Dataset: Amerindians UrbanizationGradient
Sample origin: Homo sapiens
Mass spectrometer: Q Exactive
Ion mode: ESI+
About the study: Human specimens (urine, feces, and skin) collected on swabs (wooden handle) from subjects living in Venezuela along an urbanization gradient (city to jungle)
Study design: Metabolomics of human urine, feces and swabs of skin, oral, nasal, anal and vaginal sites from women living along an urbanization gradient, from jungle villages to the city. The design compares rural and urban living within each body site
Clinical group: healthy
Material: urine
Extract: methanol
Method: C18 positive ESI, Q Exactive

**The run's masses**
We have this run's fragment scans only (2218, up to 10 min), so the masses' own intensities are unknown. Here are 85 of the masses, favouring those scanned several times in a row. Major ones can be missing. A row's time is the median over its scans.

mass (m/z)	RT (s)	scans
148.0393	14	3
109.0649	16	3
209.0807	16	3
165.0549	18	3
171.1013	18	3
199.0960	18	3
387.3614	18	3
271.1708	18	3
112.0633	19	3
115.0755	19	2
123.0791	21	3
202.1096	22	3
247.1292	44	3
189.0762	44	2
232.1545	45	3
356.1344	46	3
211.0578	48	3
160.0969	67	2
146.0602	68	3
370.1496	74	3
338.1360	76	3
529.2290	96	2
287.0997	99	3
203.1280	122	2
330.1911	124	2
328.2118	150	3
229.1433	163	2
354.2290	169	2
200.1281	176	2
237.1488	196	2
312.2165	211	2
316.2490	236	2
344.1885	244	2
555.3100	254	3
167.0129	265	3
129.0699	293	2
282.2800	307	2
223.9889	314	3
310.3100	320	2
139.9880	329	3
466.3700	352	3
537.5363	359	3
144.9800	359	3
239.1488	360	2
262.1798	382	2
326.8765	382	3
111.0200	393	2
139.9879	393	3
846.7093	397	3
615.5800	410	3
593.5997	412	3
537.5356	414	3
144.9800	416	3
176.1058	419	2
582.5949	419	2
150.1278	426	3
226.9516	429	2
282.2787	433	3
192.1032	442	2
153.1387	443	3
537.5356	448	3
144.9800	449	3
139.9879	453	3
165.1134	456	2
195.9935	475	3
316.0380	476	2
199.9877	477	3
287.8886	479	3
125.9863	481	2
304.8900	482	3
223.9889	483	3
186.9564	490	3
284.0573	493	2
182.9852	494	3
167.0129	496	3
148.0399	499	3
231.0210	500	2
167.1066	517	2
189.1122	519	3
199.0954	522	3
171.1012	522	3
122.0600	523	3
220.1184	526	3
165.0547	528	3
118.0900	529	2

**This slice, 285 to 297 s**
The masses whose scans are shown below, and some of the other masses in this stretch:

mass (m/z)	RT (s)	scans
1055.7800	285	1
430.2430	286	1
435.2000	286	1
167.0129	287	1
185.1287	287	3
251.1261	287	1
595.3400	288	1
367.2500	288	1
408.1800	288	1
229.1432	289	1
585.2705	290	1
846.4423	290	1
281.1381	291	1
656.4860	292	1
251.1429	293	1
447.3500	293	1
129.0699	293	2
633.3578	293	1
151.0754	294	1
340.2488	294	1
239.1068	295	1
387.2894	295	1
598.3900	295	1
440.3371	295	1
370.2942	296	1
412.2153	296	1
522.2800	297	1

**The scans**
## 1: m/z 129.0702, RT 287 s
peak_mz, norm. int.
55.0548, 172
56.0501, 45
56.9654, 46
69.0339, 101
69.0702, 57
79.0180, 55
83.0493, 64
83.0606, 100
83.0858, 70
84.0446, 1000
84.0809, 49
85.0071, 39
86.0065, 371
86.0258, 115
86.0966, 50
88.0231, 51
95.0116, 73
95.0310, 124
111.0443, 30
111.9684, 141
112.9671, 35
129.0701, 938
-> Tentative composition C10H9+. Much of the strong signal is not assigned to this ion.

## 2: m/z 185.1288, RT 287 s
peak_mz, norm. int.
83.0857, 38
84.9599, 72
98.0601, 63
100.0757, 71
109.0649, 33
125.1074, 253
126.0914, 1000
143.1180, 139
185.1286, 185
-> Likely formula C9H16N2O2 ([M+H]+, ion C9H17N2O2+).
Peak assignments:
- 98.0601 C5H8NO+ loss of C4H9NO
- 100.0757 C5H10NO+ loss of C4H7NO
- 125.1074 C7H13N2+ loss of C2H4O2
- 126.0914 C7H12NO+ loss of C2H5NO
- 143.1180 C7H15N2O+ loss of C2H2O
- 185.1286 C9H17N2O2+ (precursor)
Candidates for C9H16N2O2 [M+H]+, with the chance of each:
- 43% N-[3-(2-oxopyrrolidin-1-yl)propyl]acetamide, CC(=O)NCCCN1CCCC1=O
- 57% not listed

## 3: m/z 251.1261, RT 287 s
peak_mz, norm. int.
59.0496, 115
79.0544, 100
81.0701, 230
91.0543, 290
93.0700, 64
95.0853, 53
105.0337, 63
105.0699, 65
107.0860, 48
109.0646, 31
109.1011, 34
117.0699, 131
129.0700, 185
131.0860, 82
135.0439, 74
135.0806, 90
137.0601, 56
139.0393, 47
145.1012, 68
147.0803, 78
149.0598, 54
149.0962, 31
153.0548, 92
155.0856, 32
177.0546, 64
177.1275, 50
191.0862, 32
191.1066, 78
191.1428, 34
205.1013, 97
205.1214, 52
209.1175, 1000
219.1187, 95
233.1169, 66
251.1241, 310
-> Tentative composition C12H20NaO4+. Another ion of the same compound would help confirm this.
Peak assignments:
- 59.0496 C3H7O+
- 79.0544 C6H7+
- 81.0701 C6H9+
- 91.0543 C7H7+
- 93.0700 C7H9+
- 95.0853 C7H11+
- 105.0337 C7H5O+
- 105.0699 C8H9+
- 107.0860 C8H11+
- 117.0699 C9H9+
- 129.0700 C10H9+
- 131.0860 C10H11+
- 135.0439 C8H7O2+
- 135.0806 C9H11O+
- 137.0601 C8H9O2+
- 139.0393 C7H7O3+
- 145.1012 C11H13+
- 147.0803 C10H11O+
- 149.0598 C9H9O2+
- 153.0548 C8H9O3+
- 177.1275 C12H17O+
- 191.1066 C12H15O2+
- 209.1175 C12H17O3+
- 251.1241 C12H20NaO4+ (precursor)

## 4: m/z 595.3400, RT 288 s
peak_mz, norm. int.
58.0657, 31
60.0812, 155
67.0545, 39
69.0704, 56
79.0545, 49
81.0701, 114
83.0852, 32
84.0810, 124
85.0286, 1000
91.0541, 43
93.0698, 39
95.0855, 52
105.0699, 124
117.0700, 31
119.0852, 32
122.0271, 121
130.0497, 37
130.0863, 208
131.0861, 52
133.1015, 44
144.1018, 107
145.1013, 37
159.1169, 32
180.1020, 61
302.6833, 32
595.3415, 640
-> Tentative composition C33H45N4O6+. What was isolated is the M+2 isotope of that ion.

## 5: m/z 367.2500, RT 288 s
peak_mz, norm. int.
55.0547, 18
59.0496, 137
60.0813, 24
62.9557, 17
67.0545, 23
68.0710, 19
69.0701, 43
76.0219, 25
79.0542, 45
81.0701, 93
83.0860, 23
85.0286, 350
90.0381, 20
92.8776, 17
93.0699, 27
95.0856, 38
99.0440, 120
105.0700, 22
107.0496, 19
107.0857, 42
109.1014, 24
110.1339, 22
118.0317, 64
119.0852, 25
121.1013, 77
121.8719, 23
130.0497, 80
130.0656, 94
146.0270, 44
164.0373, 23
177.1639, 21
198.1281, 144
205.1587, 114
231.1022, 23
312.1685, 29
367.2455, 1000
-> By mass alone: 130.0656 C9H8N+, 130.0497 C5H8NO3+, 121.1013 C9H13+, 119.0852 C9H11+, 109.1014 C8H13+, 107.0857 C8H11+, 107.0496 C7H7O+, 105.0700 C8H9+, 95.0856 C7H11+, 93.0699 C7H9+, 85.0286 C4H5O2+, 83.0860 C6H11+, 81.0701 C6H9+, 79.0542 C6H7+, 69.0701 C5H9+, 67.0545 C5H7+, 60.0813 C3H10N+, 59.0496 C3H7O+, 55.0547 C4H7+.

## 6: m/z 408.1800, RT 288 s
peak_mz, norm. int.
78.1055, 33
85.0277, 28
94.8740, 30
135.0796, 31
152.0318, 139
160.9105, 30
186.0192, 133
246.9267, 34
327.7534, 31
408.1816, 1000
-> Tentative composition C19H31NNaO5S+. Another ion of the same compound would help confirm this.
Peak assignments:
- 85.0277 C4H5O2+
- 135.0796 C9H11O+
- 152.0318 C5H7NNaO3+
- 408.1816 C19H31NNaO5S+ (precursor)

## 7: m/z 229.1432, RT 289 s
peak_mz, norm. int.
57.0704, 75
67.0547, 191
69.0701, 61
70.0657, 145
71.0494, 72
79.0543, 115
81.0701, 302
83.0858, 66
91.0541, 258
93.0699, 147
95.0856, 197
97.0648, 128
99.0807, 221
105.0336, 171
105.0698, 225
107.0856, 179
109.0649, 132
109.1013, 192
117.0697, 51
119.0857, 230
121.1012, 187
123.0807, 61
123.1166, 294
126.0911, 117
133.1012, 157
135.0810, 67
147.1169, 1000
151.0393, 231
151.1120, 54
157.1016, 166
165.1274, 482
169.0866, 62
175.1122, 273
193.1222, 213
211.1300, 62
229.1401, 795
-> Losses from the precursor: 2 H2O to 193.1222, 3 H2O to 175.1122, CH2O2 + H2O to 165.1274. By mass alone: 169.0866 C9H13O3+, 151.1120 C10H15O+, 123.1166 C9H15+, 123.0807 C8H11O+, 121.1012 C9H13+, 109.1013 C8H13+, 109.0649 C7H9O+, 107.0856 C8H11+, 99.0807 C6H11O+, 97.0648 C6H9O+, 95.0856 C7H11+, 93.0699 C7H9+, 83.0858 C6H11+, 81.0701 C6H9+, 79.0543 C6H7+, 71.0494 C4H7O+, 70.0657 C4H8N+, 69.0701 C5H9+, 67.0547 C5H7+, 57.0704 C4H9+.

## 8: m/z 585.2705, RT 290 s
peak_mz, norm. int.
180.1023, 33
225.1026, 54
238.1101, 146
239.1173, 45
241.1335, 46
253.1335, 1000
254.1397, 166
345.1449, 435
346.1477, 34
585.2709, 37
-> Likely formula C33H36N4O6 ([M+H]+, ion C33H37N4O6+). Class: Tetrapyrroles and derivatives.
Peak assignments:
- 225.1026 C14H13N2O+
- 238.1101 C15H14N2O+•
- 239.1173 C15H15N2O+
- 241.1335 C15H17N2O+
- 253.1335 C16H17N2O+
- 345.1449 C18H21N2O5+
- 585.2709 C33H37N4O6+ (precursor)
Candidates for C33H36N4O6 [M+H]+, with the chance of each:
- 14% C=CC1=C(C)C(=Cc2[nH]c(Cc3[nH]c(C=C4NC(=O)C(C)=C4CCC(=O)O)c(CCC(=O)O)c3C)c(C)c2C=C)NC1=O
- 7% C=CC1=C(C)C(=O)NC1=Cc1[nH]c(Cc2[nH]c(C=C3NC(=O)C(C)=C3CCC(=O)O)c(CCC(=O)O)c2C)c(C=C)c1C
- 4% C=C=c1c(C)c(O)[nH]c1=Cc1[nH]c(Cc2[nH]c(C=c3[nH]c(O)c(C)c3=CCC(=O)O)c(CCC(=O)O)c2C)c(C)c1C=C
- 75% not listed

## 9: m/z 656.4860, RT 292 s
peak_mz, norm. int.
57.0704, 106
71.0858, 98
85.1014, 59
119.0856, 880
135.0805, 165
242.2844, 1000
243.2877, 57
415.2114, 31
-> Formula candidates: C33H71NO9P+ 0.43; C40H66NO6+ 0.13. By mass alone: 135.0805 C9H11O+, 119.0856 C9H11+, 85.1014 C6H13+, 71.0858 C5H11+, 57.0704 C4H9+.

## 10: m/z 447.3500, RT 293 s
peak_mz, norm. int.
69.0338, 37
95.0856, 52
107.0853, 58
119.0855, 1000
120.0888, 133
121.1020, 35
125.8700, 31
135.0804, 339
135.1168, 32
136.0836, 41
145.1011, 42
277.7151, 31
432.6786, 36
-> Formula candidates: C25H51O4S+ 0.35. By mass alone: 119.0855 C9H11+, 107.0853 C8H11+, 95.0856 C7H11+.

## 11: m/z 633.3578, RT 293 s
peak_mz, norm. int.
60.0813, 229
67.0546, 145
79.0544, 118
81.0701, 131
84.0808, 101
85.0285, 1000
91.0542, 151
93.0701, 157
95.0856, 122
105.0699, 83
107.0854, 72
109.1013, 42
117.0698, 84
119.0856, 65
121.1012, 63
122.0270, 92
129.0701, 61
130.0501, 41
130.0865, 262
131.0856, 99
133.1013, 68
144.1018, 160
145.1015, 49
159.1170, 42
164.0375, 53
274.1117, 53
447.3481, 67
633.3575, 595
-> Formula candidates: C34H53N2O7S+ 0.11. By mass alone: 133.1013 C10H13+, 131.0856 C10H11+, 130.0865 C6H12NO2+, 129.0701 C10H9+, 121.1012 C9H13+, 119.0856 C9H11+, 117.0698 C9H9+, 107.0854 C8H11+, 105.0699 C8H9+, 95.0856 C7H11+, 93.0701 C7H9+, 91.0542 C7H7+, 85.0285 C4H5O2+, 84.0808 C5H10N+, 81.0701 C6H9+, 79.0544 C6H7+, 67.0546 C5H7+, 60.0813 C3H10N+.

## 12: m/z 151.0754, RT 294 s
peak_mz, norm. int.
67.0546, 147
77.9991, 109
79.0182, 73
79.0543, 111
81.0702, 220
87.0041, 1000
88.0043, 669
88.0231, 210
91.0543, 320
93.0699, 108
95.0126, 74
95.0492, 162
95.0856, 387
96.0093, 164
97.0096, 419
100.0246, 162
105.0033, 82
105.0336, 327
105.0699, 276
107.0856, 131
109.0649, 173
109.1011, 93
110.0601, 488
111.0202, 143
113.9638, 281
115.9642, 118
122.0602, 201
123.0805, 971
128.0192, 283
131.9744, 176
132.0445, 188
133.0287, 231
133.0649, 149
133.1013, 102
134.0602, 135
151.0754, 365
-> The ion is C9H11O2+. May be an in-source fragment.

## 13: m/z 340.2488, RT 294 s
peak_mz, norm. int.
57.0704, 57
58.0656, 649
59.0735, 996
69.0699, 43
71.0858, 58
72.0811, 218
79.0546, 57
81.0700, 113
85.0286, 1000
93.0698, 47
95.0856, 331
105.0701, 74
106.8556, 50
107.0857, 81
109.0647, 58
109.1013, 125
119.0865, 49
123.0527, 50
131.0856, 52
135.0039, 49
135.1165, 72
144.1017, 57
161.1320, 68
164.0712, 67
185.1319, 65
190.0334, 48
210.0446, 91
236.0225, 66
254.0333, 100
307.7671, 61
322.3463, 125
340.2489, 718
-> The ion is C19H34NO4+.
Peak assignments:
- 57.0704 C4H9+
- 58.0656 C3H8N+
- 69.0699 C5H9+
- 71.0858 C5H11+
- 72.0811 C4H10N+
- 79.0546 C6H7+
- 81.0700 C6H9+
- 85.0286 C4H5O2+
- 93.0698 C7H9+
- 95.0856 C7H11+
- 105.0701 C8H9+
- 107.0857 C8H11+
- 109.0647 C7H9O+
- 109.1013 C8H13+
- 119.0865 C9H11+
- 131.0856 C10H11+
- 135.1165 C10H15+
- 144.1017 C7H14NO2+
- 161.1320 C12H17+
- 164.0712 C9H10NO2+
- 185.1319 C14H17+
- 340.2489 C19H34NO4+ (precursor)

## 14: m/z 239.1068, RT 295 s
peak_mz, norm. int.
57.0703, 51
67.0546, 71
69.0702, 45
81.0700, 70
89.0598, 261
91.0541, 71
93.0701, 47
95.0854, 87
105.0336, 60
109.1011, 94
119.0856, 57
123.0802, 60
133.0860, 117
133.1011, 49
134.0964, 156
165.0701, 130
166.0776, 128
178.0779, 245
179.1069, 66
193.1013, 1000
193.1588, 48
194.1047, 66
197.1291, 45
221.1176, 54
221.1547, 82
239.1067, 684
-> Likely formula C16H14O2 ([M+H]+, ion C16H15O2+).
Peak assignments:
- 57.0703 C4H9+
- 67.0546 C5H7+
- 69.0702 C5H9+
- 81.0700 C6H9+
- 91.0541 C7H7+
- 93.0701 C7H9+
- 105.0336 C7H5O+
- 119.0856 C9H11+
- 123.0802 C8H11O+
- 165.0701 C13H9+ loss of C3H6O2
- 166.0776 C13H10+•
- 178.0779 C14H10+•
- 193.1013 C15H13+ loss of CH2O2
- 239.1067 C16H15O2+ (precursor)
Candidates, with the chance of each:
- 13% Cicloprofen, CC(C(=O)O)c1ccc2c(c1)Cc1ccccc1-2 as [M+H]+
- 5% 2-[4-[hydroxy(phenyl)methyl]phenyl]propanoic acid, CC(C(=O)O)c1ccc(C(O)c2ccccc2)cc1 as [M+H-H2O]+
- 82% not listed

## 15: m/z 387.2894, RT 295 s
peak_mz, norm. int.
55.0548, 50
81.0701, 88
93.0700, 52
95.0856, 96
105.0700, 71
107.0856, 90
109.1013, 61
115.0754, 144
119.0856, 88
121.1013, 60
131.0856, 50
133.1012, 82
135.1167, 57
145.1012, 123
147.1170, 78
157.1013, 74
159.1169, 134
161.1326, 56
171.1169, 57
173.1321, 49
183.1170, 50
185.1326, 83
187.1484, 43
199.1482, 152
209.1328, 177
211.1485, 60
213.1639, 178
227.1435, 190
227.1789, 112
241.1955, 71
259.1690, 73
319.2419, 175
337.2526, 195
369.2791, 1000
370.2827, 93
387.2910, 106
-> The ion is C25H39O3+.
Peak assignments:
- 55.0548 C4H7+
- 81.0701 C6H9+
- 93.0700 C7H9+
- 95.0856 C7H11+
- 105.0700 C8H9+
- 107.0856 C8H11+
- 109.1013 C8H13+
- 115.0754 C6H11O2+
- 119.0856 C9H11+
- 121.1013 C9H13+
- 131.0856 C10H11+
- 133.1012 C10H13+
- 135.1167 C10H15+
- 145.1012 C11H13+
- 147.1170 C11H15+
- 157.1013 C12H13+
- 159.1169 C12H15+
- 161.1326 C12H17+
- 171.1169 C13H15+
- 173.1321 C13H17+
- 183.1170 C14H15+
- 185.1326 C14H17+
- 187.1484 C14H19+
- 199.1482 C15H19+
- 209.1328 C16H17+
- 211.1485 C16H19+
- 213.1639 C16H21+
- 227.1435 C16H19O+
- 227.1789 C17H23+
- 241.1955 C18H25+
- 259.1690 C17H23O2+
- 319.2419 C24H31+
- 337.2526 C24H33O+
- 369.2791 C25H37O2+ loss of H2O
- 387.2910 C25H39O3+ (precursor)

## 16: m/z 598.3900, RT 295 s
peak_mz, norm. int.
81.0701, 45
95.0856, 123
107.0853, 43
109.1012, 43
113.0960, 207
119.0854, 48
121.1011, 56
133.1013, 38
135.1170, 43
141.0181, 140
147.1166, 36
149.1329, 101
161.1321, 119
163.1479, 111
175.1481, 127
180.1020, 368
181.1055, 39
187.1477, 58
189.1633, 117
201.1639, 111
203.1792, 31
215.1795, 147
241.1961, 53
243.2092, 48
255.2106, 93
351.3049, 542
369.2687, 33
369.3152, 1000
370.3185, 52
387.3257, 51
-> Formula candidates: C39H52NO4+ 0.55. Assuming C39H52NO4+: peaks explained: 387.3257 C26H43O2+, 369.3152 C26H41O+, 351.3049 C26H39+, 255.2106 C19H27+, 241.1961 C18H25+, 215.1795 C16H23+, 201.1639 C15H21+, 189.1633 C14H21+, 187.1477 C14H19+, 180.1020 C10H14NO2+, 175.1481 C13H19+, 163.1479 C12H19+, 161.1321 C12H17+, 149.1329 C11H17+, 141.0181 C6H5O4+, 135.1170 C10H15+, 121.1011 C9H13+, 119.0854 C9H11+, 113.0960 C7H13O+, 109.1012 C8H13+, 107.0853 C8H11+, 95.0856 C7H11+, 81.0701 C6H9+.

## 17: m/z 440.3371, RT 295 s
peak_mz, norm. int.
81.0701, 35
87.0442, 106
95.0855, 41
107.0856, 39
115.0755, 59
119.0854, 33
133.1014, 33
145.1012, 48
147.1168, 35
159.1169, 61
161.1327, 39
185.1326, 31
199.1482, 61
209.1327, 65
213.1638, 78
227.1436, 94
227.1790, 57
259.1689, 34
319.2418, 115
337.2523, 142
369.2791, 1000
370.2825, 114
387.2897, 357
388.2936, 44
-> Tentative: Cholic Acid, Methyl Ester (C25H42O5, [M+NH4]+), COC(=O)CCC(C)C1CCC2C3C(O)CC4CC(O)CCC4(C)C3CC(O)C12C, or a close isomer.
Peak assignments:
- 115.0755 C6H11O2+
- 159.1169 C12H15+
- 199.1482 C15H19+
- 209.1327 C16H17+
- 213.1638 C16H21+
- 337.2523 C24H33O+
- 369.2791 C25H37O2+
- 387.2897 C25H39O3+ loss of 2 H2O + NH3

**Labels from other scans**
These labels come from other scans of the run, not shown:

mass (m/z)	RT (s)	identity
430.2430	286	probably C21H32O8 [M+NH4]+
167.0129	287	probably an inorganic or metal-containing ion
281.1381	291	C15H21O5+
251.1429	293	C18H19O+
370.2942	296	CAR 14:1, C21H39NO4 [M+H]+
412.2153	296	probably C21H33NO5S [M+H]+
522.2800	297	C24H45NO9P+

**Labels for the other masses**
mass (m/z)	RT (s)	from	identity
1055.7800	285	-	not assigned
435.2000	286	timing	probably [M+Na]+ of the molecule that gives 430.2430 (C21H32O8)
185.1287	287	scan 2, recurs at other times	probably C9H16N2O2 [M+H]+ (perhaps background, or a peak's tail)
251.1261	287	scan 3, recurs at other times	tentatively C12H20NaO4+ (perhaps background, or a peak's tail)
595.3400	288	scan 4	perhaps an isotope peak of C33H45N4O6+
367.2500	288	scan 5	not assigned
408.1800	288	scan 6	tentatively C19H31NNaO5S+
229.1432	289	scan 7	not assigned
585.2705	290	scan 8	probably C33H36N4O6 [M+H]+
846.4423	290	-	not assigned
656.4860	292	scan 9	not assigned
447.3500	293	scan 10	not assigned
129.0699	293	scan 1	tentatively C10H9+ (the spectrum may be mixed)
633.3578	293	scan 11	not assigned
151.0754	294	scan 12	probably C9H11O2+
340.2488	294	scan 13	C19H34NO4+
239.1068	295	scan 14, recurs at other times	probably C16H14O2 [M+H]+ (perhaps background, or a peak's tail)
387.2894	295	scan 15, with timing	probably [M+H-2H2O]+ of the molecule that gives 440.3371 (tentatively Cholic Acid, Methyl Ester or an isomer)
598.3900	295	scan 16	not assigned
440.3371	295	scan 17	tentatively Cholic Acid, Methyl Ester or an isomer, C25H42O5 [M+NH4]+

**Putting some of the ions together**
- At 286 s, 2 masses probably come from one molecule, C21H32O8: 430.2430 [M+NH4]+ and 435.2000 [M+Na]+.
- At 295 s, 2 masses probably come from one molecule, tentatively Cholic Acid, Methyl Ester or an isomer (C25H42O5): 440.3371 [M+NH4]+ and 387.2894 [M+H-2H2O]+.